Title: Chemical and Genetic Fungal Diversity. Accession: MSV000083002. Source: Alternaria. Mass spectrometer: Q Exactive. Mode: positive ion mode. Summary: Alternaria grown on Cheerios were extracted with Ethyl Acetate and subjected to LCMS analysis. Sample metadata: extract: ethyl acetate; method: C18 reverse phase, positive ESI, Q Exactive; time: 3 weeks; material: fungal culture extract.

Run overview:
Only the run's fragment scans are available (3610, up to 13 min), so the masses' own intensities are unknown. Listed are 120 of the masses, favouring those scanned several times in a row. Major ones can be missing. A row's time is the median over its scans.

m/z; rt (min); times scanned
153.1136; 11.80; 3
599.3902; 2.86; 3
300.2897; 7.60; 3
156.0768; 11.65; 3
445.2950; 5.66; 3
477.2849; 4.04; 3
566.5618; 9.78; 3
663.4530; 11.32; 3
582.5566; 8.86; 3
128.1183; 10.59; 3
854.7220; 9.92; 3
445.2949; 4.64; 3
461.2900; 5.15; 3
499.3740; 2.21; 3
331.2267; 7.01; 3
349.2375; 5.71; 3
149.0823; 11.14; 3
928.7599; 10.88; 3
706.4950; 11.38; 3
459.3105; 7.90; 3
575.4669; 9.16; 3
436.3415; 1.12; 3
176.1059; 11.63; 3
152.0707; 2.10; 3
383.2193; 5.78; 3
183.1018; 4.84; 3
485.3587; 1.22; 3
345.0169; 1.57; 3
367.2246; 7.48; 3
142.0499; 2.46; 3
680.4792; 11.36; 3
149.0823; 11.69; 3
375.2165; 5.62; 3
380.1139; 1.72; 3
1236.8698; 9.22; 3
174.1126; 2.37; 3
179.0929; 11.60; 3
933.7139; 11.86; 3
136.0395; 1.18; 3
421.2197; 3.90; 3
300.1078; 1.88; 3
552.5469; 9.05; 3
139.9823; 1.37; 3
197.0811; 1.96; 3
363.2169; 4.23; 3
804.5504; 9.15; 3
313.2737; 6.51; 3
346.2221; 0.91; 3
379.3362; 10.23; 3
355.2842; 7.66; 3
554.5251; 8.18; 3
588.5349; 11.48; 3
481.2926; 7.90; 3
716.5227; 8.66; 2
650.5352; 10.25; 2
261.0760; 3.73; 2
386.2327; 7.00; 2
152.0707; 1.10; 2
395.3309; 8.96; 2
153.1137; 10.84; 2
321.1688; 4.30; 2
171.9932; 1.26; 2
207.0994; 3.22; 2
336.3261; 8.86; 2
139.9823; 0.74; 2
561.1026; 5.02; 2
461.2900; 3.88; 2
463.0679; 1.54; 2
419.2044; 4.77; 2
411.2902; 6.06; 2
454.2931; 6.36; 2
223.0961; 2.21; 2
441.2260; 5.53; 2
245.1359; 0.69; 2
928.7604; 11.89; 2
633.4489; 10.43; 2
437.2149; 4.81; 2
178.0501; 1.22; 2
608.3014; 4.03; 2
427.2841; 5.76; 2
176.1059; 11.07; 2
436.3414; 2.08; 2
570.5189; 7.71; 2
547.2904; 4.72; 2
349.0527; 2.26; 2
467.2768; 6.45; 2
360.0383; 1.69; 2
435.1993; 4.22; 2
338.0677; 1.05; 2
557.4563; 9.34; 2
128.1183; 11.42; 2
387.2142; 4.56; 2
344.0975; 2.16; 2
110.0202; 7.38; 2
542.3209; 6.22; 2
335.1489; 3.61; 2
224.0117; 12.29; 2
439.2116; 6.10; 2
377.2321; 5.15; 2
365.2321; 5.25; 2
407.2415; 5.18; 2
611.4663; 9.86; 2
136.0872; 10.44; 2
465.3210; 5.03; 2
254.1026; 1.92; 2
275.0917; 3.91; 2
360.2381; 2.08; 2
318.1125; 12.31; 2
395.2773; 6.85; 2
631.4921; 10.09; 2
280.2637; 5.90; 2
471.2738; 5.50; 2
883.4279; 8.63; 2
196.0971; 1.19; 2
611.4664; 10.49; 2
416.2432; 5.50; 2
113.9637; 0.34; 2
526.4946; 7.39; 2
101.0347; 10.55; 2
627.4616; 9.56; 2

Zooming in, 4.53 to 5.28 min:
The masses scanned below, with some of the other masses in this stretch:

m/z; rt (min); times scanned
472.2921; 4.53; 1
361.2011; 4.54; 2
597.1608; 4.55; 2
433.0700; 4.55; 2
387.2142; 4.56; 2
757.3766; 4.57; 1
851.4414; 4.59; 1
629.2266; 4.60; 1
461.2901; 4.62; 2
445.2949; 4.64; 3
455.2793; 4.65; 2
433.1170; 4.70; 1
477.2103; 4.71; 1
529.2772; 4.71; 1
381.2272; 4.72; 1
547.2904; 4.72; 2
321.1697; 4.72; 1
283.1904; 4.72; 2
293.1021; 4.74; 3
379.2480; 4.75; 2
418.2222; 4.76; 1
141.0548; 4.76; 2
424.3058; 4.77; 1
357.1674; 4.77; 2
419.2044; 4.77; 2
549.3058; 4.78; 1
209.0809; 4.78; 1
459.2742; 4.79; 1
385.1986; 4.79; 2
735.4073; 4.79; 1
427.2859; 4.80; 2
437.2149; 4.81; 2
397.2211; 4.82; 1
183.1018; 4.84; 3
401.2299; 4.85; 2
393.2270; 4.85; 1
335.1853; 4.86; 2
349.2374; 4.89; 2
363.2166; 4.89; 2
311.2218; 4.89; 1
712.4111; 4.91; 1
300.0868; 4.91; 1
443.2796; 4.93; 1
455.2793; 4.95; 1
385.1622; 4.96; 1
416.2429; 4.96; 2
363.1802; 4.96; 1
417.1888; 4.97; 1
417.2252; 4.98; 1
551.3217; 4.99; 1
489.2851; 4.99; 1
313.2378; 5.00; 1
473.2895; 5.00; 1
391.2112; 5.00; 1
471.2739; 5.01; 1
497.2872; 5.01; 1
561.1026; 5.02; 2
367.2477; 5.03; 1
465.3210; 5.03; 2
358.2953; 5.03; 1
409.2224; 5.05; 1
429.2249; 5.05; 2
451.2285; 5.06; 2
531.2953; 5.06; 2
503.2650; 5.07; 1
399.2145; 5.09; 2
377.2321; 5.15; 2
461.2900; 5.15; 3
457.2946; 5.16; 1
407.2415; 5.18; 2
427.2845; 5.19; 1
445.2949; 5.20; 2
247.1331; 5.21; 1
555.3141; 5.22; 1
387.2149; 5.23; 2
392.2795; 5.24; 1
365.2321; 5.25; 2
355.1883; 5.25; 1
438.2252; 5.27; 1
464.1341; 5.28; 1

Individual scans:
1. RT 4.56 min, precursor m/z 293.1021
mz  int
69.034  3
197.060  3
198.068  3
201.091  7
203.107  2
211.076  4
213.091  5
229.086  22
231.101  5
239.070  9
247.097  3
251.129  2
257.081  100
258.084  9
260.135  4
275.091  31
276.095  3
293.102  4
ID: [M+H]+ of Altenuene (C15H16O6); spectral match. COc1cc(O)c2c(c1)C1=CC(O)C(O)CC1(C)OC2=O. Belongs to Organoheterocyclic compounds > Benzopyrans.
Peak assignments:
- 197.060 C13H9O2+
- 201.091 C13H13O2+ (C2H4O4 lost)
- 203.107 C13H15O2+ (C2H2O4 lost)
- 211.076 C14H11O2+
- 213.091 C14H13O2+ (CH4O4 lost)
- 229.086 C14H13O3+ (CH2O2 + H2O lost)
- 231.101 C14H15O3+ (CH2O3 lost)
- 239.070 C15H11O3+ (3 H2O lost)
- 247.097 C14H15O4+ (CH2O2 lost)
- 257.081 C15H13O4+ (2 H2O lost)
- 275.091 C15H15O5+ (H2O lost)
- 293.102 C15H17O6+ precursor

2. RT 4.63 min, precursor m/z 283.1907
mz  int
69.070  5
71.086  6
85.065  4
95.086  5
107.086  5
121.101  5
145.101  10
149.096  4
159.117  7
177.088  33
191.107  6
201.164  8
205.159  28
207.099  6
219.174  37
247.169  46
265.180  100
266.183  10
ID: Likely formula C16H26O4 ([M+H]+, ion C16H27O4+).
Peak assignments:
- 69.070 C5H9+
- 71.086 C5H11+
- 85.065 C5H9O+
- 95.086 C7H11+
- 107.086 C8H11+
- 145.101 C11H13+
- 149.096 C10H13O+
- 201.164 C15H21+
- 205.159 C14H21O+ (C2H6O3 lost)
- 219.174 C15H23O+ (CH2O2 + H2O lost)
- 247.169 C16H23O2+ (2 H2O lost)
- 265.180 C16H25O3+ (H2O lost)

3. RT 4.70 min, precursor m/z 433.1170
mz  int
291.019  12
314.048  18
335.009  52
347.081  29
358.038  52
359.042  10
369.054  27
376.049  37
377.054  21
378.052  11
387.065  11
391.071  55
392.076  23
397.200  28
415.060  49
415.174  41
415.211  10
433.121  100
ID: Losses from the precursor: C3H6 to 391.071, C4H8 to 377.054. Formula: undetermined. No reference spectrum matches.

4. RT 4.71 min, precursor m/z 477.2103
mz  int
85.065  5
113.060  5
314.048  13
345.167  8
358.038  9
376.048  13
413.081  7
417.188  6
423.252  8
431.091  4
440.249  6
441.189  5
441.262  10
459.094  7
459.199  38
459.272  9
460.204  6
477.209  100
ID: Losses from the precursor: H2O to 459.199, 2 H2O to 441.189, C2H4O2 to 417.188, C5H8O4 to 345.167. Small ions: 113.060 C6H9O2+, 85.065 C5H9O+. Formula: undetermined. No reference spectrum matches.

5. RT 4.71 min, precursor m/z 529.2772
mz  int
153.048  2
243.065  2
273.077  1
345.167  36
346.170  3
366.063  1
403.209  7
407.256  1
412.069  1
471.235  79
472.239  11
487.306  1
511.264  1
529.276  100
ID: Likely formula C28H42O8 ([M+Na]+, ion C28H42NaO8+).
Peak assignments:
- 345.167 C18H26NaO5+
- 403.209 C21H32NaO6+
- 471.235 C25H36NaO7+ (C3H6O lost)
- 529.276 C28H42NaO8+ precursor

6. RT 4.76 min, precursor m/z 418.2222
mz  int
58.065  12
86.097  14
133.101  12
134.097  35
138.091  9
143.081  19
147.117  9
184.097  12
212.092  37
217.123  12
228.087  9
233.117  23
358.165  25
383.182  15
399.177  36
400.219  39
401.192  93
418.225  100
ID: Ion formula probably C23H32NO6+.

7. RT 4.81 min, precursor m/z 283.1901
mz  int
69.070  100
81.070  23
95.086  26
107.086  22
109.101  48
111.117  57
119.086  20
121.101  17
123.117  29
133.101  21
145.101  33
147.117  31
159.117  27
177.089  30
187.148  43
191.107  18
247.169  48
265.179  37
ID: Likely formula C16H26O4 ([M+H]+, ion C16H27O4+).
Peak assignments:
- 69.070 C5H9+
- 81.070 C6H9+
- 95.086 C7H11+
- 107.086 C8H11+
- 109.101 C8H13+
- 111.117 C8H15+
- 119.086 C9H11+
- 123.117 C9H15+
- 133.101 C10H13+
- 145.101 C11H13+
- 147.117 C11H15+
- 187.148 C14H19+
- 247.169 C16H23O2+ (2 H2O lost)

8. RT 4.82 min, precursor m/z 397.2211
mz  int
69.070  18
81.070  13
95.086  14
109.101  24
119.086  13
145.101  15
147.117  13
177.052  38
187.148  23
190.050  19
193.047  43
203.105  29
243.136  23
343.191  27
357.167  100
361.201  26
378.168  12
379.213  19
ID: Ion formula probably C21H33O7+. This scan alone may not settle the call.

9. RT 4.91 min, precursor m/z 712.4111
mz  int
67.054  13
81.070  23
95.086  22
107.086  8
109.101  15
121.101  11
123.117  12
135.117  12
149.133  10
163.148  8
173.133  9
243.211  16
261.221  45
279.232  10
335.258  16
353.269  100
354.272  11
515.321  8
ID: Likely formula C33H58O15 ([M+NH4]+, ion C33H62NO15+).
Peak assignments:
- 67.054 C5H7+
- 81.070 C6H9+
- 95.086 C7H11+
- 107.086 C8H11+
- 109.101 C8H13+
- 123.117 C9H15+
- 135.117 C10H15+
- 149.133 C11H17+
- 163.148 C12H19+
- 173.133 C13H17+
- 243.211 C18H27+
- 261.221 C18H29O+
- 279.232 C18H31O2+
- 335.258 C21H35O3+
- 353.269 C21H37O4+
- 515.321 C27H47O9+

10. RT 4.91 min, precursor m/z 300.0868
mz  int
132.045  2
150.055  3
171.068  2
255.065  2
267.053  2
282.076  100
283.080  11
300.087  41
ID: Ion formula C16H14NO5+; adduct and structure open.
Peak assignments:
- 282.076 C16H12NO4+ (H2O lost)
- 300.087 C16H14NO5+ precursor

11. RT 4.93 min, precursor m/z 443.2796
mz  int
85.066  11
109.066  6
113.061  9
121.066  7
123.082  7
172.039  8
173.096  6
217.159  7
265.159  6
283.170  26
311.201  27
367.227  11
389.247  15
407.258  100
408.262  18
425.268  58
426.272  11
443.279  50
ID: Ion formula C27H39O5+; adduct and structure open.
Peak assignments:
- 173.096 C12H13O+
- 217.159 C15H21O+
- 265.159 C19H21O+
- 283.170 C19H23O2+
- 311.201 C21H27O2+
- 367.227 C24H31O3+ (C3H8O2 lost)
- 389.247 C27H33O2+ (3 H2O lost)
- 407.258 C27H35O3+ (2 H2O lost)
- 425.268 C27H37O4+ (H2O lost)
- 443.279 C27H39O5+ precursor

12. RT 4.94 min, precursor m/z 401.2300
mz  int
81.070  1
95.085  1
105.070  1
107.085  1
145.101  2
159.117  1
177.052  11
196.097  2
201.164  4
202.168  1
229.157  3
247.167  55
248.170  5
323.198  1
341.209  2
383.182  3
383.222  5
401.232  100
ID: Likely formula C22H34O5 ([M+Na]+, ion C22H34NaO5+). Likely class: Prenol lipids.
Peak assignments:
- 177.052 C8H10NaO3+
- 201.164 C15H21+
- 229.157 C14H22NaO+
- 247.167 C14H24NaO2+
- 401.232 C22H34NaO5+ precursor
Structure candidates for C22H34O5 [M+Na]+, most likely first:
- Tricycloalternarene 7b, COC1CCC2=C(CC3C(C(C)CCC(O)C(C)(C)O)=CCC3(C)O2)C1=O, p=0.09
- Tricycloalternarene 7a, COC1CCC(=O)C2=C1OC1(C)CC=C(C(C)CCC(O)C(C)(C)O)C1C2, p=0.07
- something else, p=0.84

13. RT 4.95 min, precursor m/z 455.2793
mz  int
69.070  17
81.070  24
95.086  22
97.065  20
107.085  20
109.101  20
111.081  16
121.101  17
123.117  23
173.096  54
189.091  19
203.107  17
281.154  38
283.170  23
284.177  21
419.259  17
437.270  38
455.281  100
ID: Ion formula C28H39O5+; adduct and structure open.
Peak assignments:
- 69.070 C5H9+
- 81.070 C6H9+
- 95.086 C7H11+
- 97.065 C6H9O+
- 107.085 C8H11+
- 109.101 C8H13+
- 111.081 C7H11O+
- 123.117 C9H15+
- 173.096 C12H13O+
- 189.091 C12H13O2+
- 203.107 C13H15O2+
- 281.154 C19H21O2+
- 283.170 C19H23O2+
- 284.177 C19H24O2+•
- 419.259 C28H35O3+ (2 H2O lost)
- 437.270 C28H37O4+ (H2O lost)
- 455.281 C28H39O5+ precursor

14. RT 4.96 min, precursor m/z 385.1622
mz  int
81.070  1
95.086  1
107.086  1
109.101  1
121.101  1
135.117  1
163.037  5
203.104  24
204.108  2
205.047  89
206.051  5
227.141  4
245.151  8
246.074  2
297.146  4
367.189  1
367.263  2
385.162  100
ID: Likely formula C20H26O6 ([M+Na]+, ion C20H26NaO6+).
Peak assignments:
- 163.037 C7H8NaO3+
- 203.104 C11H16NaO2+
- 205.047 C9H10NaO4+
- 227.141 C14H20NaO+
- 245.151 C14H22NaO2+
- 297.146 C17H22NaO3+ (C3H4O3 lost)
- 385.162 C20H26NaO6+ precursor

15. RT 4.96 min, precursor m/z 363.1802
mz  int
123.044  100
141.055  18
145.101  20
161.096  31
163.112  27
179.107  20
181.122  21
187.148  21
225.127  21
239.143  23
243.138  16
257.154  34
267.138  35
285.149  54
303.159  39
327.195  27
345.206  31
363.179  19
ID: Comes out with scan 14, and together they fit one molecule, C20H26O6, as [M+Na]+ there and [M+H]+ here. So this ion is probably C20H27O6+.
Peak assignments:
- 123.044 C7H7O2+
- 141.055 C7H9O3+
- 145.101 C11H13+
- 161.096 C11H13O+
- 163.112 C11H15O+
- 179.107 C11H15O2+
- 181.122 C11H17O2+
- 187.148 C14H19+
- 225.127 C16H17O+
- 239.143 C17H19O+
- 243.138 C16H19O2+
- 257.154 C17H21O2+
- 267.138 C18H19O2+
- 285.149 C18H21O3+ (C2H6O3 lost)
- 303.159 C18H23O4+ (C2H4O2 lost)
- 363.179 C20H27O6+ precursor

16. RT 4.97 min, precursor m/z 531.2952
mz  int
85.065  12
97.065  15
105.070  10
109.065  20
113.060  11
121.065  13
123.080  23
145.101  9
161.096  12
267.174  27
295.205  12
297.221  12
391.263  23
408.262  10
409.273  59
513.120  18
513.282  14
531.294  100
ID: Ion formula probably C30H43O8+.
Peak assignments:
- 85.065 C5H9O+
- 97.065 C6H9O+
- 105.070 C8H9+
- 109.065 C7H9O+
- 113.060 C6H9O2+
- 121.065 C8H9O+
- 123.080 C8H11O+
- 145.101 C11H13+
- 161.096 C11H13O+
- 267.174 C19H23O+
- 295.205 C21H27O+
- 297.221 C21H29O+
- 391.263 C27H35O2+
- 409.273 C27H37O3+
- 531.294 C30H43O8+ precursor

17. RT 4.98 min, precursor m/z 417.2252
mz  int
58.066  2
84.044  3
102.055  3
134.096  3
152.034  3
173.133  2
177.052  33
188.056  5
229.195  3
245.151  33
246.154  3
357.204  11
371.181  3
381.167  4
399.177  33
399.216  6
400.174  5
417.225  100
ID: Likely formula C22H34O6 ([M+Na]+, ion C22H34NaO6+).
Peak assignments:
- 173.133 C13H17+
- 177.052 C8H10NaO3+
- 229.195 C17H25+
- 245.151 C14H22NaO2+
- 357.204 C20H30NaO4+ (C2H4O2 lost)
- 417.225 C22H34NaO6+ precursor

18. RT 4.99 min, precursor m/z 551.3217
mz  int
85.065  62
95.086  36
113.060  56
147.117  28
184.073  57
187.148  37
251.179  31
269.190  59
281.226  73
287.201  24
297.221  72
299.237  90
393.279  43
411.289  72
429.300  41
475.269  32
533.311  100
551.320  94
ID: Precursor ion composition C30H47O9+; no structure assigned.
Peak assignments:
- 85.065 C5H9O+
- 95.086 C7H11+
- 113.060 C6H9O2+
- 147.117 C11H15+
- 187.148 C14H19+
- 251.179 C19H23+
- 269.190 C19H25O+
- 281.226 C21H29+
- 287.201 C19H27O2+
- 297.221 C21H29O+
- 299.237 C21H31O+
- 393.279 C27H37O2+
- 411.289 C27H39O3+
- 429.300 C27H41O4+
- 475.269 C27H39O7+ (C3H8O2 lost)
- 533.311 C30H45O8+ (H2O lost)
- 551.320 C30H47O9+ precursor

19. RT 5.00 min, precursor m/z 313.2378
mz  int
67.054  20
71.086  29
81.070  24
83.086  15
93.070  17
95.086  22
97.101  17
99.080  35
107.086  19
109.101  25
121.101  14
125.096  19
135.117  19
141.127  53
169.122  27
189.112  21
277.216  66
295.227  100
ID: Ion formula C18H33O4+; adduct and structure open.
Peak assignments:
- 67.054 C5H7+
- 71.086 C5H11+
- 81.070 C6H9+
- 83.086 C6H11+
- 93.070 C7H9+
- 95.086 C7H11+
- 97.101 C7H13+
- 99.080 C6H11O+
- 107.086 C8H11+
- 109.101 C8H13+
- 125.096 C8H13O+
- 135.117 C10H15+
- 141.127 C9H17O+
- 169.122 C10H17O2+
- 189.112 C9H17O4+
- 277.216 C18H29O2+ (2 H2O lost)
- 295.227 C18H31O3+ (H2O lost)

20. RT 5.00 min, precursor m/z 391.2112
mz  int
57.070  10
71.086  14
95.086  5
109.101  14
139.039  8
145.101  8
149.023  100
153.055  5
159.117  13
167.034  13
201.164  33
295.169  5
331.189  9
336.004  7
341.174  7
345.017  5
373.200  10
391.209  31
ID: Ion formula C22H31O6+; adduct and structure open.
Peak assignments:
- 57.070 C4H9+
- 71.086 C5H11+
- 95.086 C7H11+
- 109.101 C8H13+
- 139.039 C7H7O3+
- 145.101 C11H13+
- 149.023 C8H5O3+
- 153.055 C8H9O3+
- 159.117 C12H15+
- 167.034 C8H7O4+
- 201.164 C15H21+
- 295.169 C20H23O2+
- 341.174 C21H25O4+
- 373.200 C22H29O5+ (H2O lost)
- 391.209 C22H31O6+ precursor

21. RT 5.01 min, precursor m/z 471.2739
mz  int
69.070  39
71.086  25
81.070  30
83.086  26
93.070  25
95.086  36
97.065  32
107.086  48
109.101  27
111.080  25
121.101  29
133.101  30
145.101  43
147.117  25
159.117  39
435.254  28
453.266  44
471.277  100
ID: Ion formula C28H39O6+; adduct and structure open.
Peak assignments:
- 69.070 C5H9+
- 71.086 C5H11+
- 81.070 C6H9+
- 83.086 C6H11+
- 93.070 C7H9+
- 95.086 C7H11+
- 97.065 C6H9O+
- 107.086 C8H11+
- 109.101 C8H13+
- 111.080 C7H11O+
- 133.101 C10H13+
- 145.101 C11H13+
- 147.117 C11H15+
- 159.117 C12H15+
- 435.254 C28H35O4+ (2 H2O lost)
- 471.277 C28H39O6+ precursor

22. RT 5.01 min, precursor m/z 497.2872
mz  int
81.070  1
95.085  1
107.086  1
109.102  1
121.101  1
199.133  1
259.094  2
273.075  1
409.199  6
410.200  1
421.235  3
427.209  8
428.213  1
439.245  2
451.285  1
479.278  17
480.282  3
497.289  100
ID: Likely formula C28H42O6 ([M+Na]+, ion C28H42NaO6+).
Peak assignments:
- 81.070 C6H9+
- 95.085 C7H11+
- 199.133 C11H19O3+
- 259.094 C13H16NaO4+
- 409.199 C23H30NaO5+ (C5H12O lost)
- 421.235 C25H34NaO4+ (C3H8O2 lost)
- 427.209 C23H32NaO6+ (C5H10 lost)
- 439.245 C25H36NaO5+ (C3H6O lost)
- 479.278 C28H40NaO5+ (H2O lost)
- 497.289 C28H42NaO6+ precursor

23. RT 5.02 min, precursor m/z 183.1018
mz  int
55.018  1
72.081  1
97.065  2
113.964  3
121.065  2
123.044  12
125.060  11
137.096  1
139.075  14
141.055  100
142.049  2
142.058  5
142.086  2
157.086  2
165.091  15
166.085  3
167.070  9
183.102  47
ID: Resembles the [M+H]+ spectrum of 2-Methyl-5-(prop-1-en-2-yl)cyclohex-3-enone (C=C(C)C1C=CC(C)C(=O)C1, m/z 151.1117); the precursor differs by +O2. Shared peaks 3, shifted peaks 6. That gives C10H14O3 ([M+H]+). Reads as two more oxygens. Treat the relationship as a lead only.
Peak assignments:
- 123.044 C7H7O2+ (C3H8O lost)
- 125.060 C7H9O2+ (C3H6O lost)
- 139.075 C8H11O2+ (C2H4O lost)
- 141.055 C7H9O3+ (C3H6 lost)
- 165.091 C10H13O2+ (H2O lost)
- 183.102 C10H15O3+ precursor

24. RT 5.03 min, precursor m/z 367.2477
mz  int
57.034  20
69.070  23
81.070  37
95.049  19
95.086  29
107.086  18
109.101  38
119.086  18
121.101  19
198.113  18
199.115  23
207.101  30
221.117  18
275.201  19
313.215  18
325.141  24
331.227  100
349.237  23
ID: Ion formula C21H35O5+; adduct and structure open.
Peak assignments:
- 57.034 C3H5O+
- 69.070 C5H9+
- 81.070 C6H9+
- 95.049 C6H7O+
- 95.086 C7H11+
- 107.086 C8H11+
- 109.101 C8H13+
- 119.086 C9H11+
- 207.101 C12H15O3+
- 221.117 C13H17O3+
- 275.201 C18H27O2+ (C3H8O3 lost)
- 313.215 C21H29O2+ (3 H2O lost)
- 331.227 C21H31O3+ (2 H2O lost)
- 349.237 C21H33O4+ (H2O lost)

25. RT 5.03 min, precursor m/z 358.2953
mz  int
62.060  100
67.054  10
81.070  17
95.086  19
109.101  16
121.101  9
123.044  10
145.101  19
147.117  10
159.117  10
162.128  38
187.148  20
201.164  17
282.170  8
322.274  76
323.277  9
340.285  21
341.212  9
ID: Ion formula C20H40NO4+; adduct and structure open.
Peak assignments:
- 62.060 C2H8NO+
- 67.054 C5H7+
- 81.070 C6H9+
- 95.086 C7H11+
- 109.101 C8H13+
- 123.044 C7H7O2+
- 145.101 C11H13+
- 147.117 C11H15+
- 159.117 C12H15+
- 162.128 C11H16N+
- 187.148 C14H19+
- 322.274 C20H36NO2+ (2 H2O lost)
- 340.285 C20H38NO3+ (H2O lost)

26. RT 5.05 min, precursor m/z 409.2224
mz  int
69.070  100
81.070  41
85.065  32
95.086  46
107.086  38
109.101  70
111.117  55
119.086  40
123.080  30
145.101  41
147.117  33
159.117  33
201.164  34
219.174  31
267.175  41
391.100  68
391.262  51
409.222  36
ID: Likely formula C22H32O7 ([M+H]+, ion C22H33O7+).
Peak assignments:
- 69.070 C5H9+
- 81.070 C6H9+
- 85.065 C5H9O+
- 95.086 C7H11+
- 107.086 C8H11+
- 109.101 C8H13+
- 111.117 C8H15+
- 119.086 C9H11+
- 123.080 C8H11O+
- 145.101 C11H13+
- 147.117 C11H15+
- 159.117 C12H15+
- 201.164 C15H21+
- 219.174 C15H23O+
- 267.175 C19H23O+
- 409.222 C22H33O7+ precursor

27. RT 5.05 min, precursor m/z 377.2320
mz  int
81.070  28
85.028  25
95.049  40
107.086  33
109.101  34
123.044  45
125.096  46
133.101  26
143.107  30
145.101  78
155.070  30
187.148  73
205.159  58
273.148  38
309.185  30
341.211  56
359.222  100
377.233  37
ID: Ion formula C22H33O5+; adduct and structure open. Likely class: Prenol lipids.
Peak assignments:
- 81.070 C6H9+
- 85.028 C4H5O2+
- 95.049 C6H7O+
- 107.086 C8H11+
- 109.101 C8H13+
- 123.044 C7H7O2+
- 125.096 C8H13O+
- 133.101 C10H13+
- 143.107 C8H15O2+
- 145.101 C11H13+
- 155.070 C8H11O3+
- 187.148 C14H19+
- 205.159 C14H21O+
- 273.148 C17H21O3+
- 309.185 C21H25O2+
- 341.211 C22H29O3+ (2 H2O lost)
- 359.222 C22H31O4+ (H2O lost)
- 377.233 C22H33O5+ precursor

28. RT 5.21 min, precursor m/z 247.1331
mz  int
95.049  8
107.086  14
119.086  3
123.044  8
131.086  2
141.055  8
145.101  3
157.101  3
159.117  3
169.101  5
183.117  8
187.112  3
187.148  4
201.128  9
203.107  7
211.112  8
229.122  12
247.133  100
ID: Ion formula C15H19O3+; adduct and structure open.
Peak assignments:
- 95.049 C6H7O+
- 107.086 C8H11+
- 119.086 C9H11+
- 123.044 C7H7O2+
- 131.086 C10H11+
- 141.055 C7H9O3+
- 145.101 C11H13+
- 157.101 C12H13+ (C3H6O3 lost)
- 159.117 C12H15+ (C3H4O3 lost)
- 169.101 C13H13+ (C2H6O3 lost)
- 183.117 C14H15+ (CH2O2 + H2O lost)
- 187.112 C13H15O+ (C2H4O2 lost)
- 201.128 C14H17O+ (CH2O2 lost)
- 203.107 C13H15O2+ (C2H4O lost)
- 211.112 C15H15O+ (2 H2O lost)
- 229.122 C15H17O2+ (H2O lost)
- 247.133 C15H19O3+ precursor

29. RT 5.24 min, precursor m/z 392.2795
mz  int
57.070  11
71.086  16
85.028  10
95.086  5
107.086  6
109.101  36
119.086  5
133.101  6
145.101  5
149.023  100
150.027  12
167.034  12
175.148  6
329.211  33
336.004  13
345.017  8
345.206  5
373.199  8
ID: Likely formula C23H34O4 ([M+NH4]+, ion C23H38NO4+).
Peak assignments:
- 57.070 C4H9+
- 71.086 C5H11+
- 85.028 C4H5O2+
- 95.086 C7H11+
- 107.086 C8H11+
- 109.101 C8H13+
- 119.086 C9H11+
- 133.101 C10H13+
- 145.101 C11H13+
- 149.023 C8H5O3+
- 167.034 C8H7O4+
- 175.148 C13H19+
- 329.211 C21H29O3+

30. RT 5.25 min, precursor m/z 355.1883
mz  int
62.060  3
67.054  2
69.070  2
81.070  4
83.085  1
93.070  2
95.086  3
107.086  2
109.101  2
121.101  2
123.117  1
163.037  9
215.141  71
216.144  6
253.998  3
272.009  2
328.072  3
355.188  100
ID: Likely formula C20H28O4 ([M+Na]+, ion C20H28NaO4+).
Peak assignments:
- 81.070 C6H9+
- 95.086 C7H11+
- 163.037 C7H8NaO3+
- 215.141 C13H20NaO+
- 355.188 C20H28NaO4+ precursor

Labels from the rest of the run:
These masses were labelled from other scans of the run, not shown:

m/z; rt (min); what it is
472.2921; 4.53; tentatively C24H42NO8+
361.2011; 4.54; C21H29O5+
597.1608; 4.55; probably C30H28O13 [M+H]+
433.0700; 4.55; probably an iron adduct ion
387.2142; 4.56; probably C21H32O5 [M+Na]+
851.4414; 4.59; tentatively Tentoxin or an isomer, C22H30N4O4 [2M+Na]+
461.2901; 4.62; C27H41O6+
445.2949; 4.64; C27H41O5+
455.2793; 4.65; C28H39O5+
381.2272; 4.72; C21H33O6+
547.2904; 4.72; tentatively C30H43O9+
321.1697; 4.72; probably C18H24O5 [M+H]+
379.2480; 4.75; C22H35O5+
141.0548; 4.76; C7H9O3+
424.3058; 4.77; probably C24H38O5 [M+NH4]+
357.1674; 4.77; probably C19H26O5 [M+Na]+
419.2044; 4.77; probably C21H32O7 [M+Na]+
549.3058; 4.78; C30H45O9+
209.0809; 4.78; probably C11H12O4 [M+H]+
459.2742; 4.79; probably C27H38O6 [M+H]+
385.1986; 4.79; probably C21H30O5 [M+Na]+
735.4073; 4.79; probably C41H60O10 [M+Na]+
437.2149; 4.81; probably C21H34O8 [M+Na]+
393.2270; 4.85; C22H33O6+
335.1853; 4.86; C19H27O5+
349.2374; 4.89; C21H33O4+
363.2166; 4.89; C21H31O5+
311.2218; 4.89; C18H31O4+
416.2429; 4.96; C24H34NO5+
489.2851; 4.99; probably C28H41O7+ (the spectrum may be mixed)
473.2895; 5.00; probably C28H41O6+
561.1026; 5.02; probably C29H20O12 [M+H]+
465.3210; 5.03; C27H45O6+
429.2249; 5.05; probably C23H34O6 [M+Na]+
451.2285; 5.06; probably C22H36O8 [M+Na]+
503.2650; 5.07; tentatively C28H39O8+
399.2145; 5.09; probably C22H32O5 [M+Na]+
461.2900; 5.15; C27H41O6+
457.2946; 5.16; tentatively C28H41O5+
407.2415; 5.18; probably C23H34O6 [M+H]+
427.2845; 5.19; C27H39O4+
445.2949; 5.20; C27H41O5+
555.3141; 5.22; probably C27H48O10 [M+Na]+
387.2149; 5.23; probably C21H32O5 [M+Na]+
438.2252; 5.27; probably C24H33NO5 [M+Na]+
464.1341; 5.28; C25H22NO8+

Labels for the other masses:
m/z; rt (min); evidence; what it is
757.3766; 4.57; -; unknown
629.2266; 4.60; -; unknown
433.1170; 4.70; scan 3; unknown
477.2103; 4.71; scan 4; unknown
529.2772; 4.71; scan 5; probably C28H42O8 [M+Na]+
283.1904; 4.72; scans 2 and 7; probably C16H26O4 [M+H]+
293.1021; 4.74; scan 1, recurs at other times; putatively Altenuene, C15H16O6 [M+H]+ (perhaps background, or a peak's tail)
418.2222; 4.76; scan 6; tentatively C23H32NO6+
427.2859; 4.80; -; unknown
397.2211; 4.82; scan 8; tentatively C21H33O7+
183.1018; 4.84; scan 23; probably C10H14O3 [M+H]+
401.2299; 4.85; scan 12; probably C22H34O5 [M+Na]+
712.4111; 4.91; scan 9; probably C33H58O15 [M+NH4]+
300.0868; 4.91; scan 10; C16H14NO5+
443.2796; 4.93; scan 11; C27H39O5+
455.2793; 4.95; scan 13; C28H39O5+
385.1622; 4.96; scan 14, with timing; probably [M+Na]+ of the molecule that gives 363.1802 (C20H26O6)
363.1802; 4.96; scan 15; probably C20H26O6 [M+H]+
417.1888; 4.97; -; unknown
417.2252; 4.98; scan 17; probably C22H34O6 [M+Na]+
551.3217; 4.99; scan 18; C30H47O9+
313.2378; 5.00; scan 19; C18H33O4+
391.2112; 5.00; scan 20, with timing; probably [M+H-H2O]+ of the molecule that gives 409.2224 (C22H32O7)
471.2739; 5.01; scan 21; C28H39O6+
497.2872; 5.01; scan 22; probably C28H42O6 [M+Na]+
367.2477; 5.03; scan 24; C21H35O5+
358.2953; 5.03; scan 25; C20H40NO4+
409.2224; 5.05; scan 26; probably C22H32O7 [M+H]+
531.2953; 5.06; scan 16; tentatively C30H43O8+
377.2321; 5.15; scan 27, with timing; probably [M+H]+ of the molecule that gives 399.2145 (C22H32O5)
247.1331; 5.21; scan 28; C15H19O3+
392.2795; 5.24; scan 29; probably C23H34O4 [M+NH4]+
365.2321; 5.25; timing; probably [M+H]+ of the molecule that gives 387.2149 (C21H32O5)
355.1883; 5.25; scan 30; probably C20H28O4 [M+Na]+

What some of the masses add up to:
- At 4.96 min, 2 masses probably come from one molecule, C20H26O6: 363.1802 [M+H]+ and 385.1622 [M+Na]+.
- At 5.05 min, 2 masses probably come from one molecule, C22H32O7: 409.2224 [M+H]+ and 391.2112 [M+H-H2O]+.
- At 5.09 min, 2 masses probably come from one molecule, C22H32O5: 399.2145 [M+Na]+ and 377.2321 [M+H]+.
- At 5.23 min, 2 masses probably come from one molecule, C21H32O5: 387.2149 [M+Na]+ and 365.2321 [M+H]+.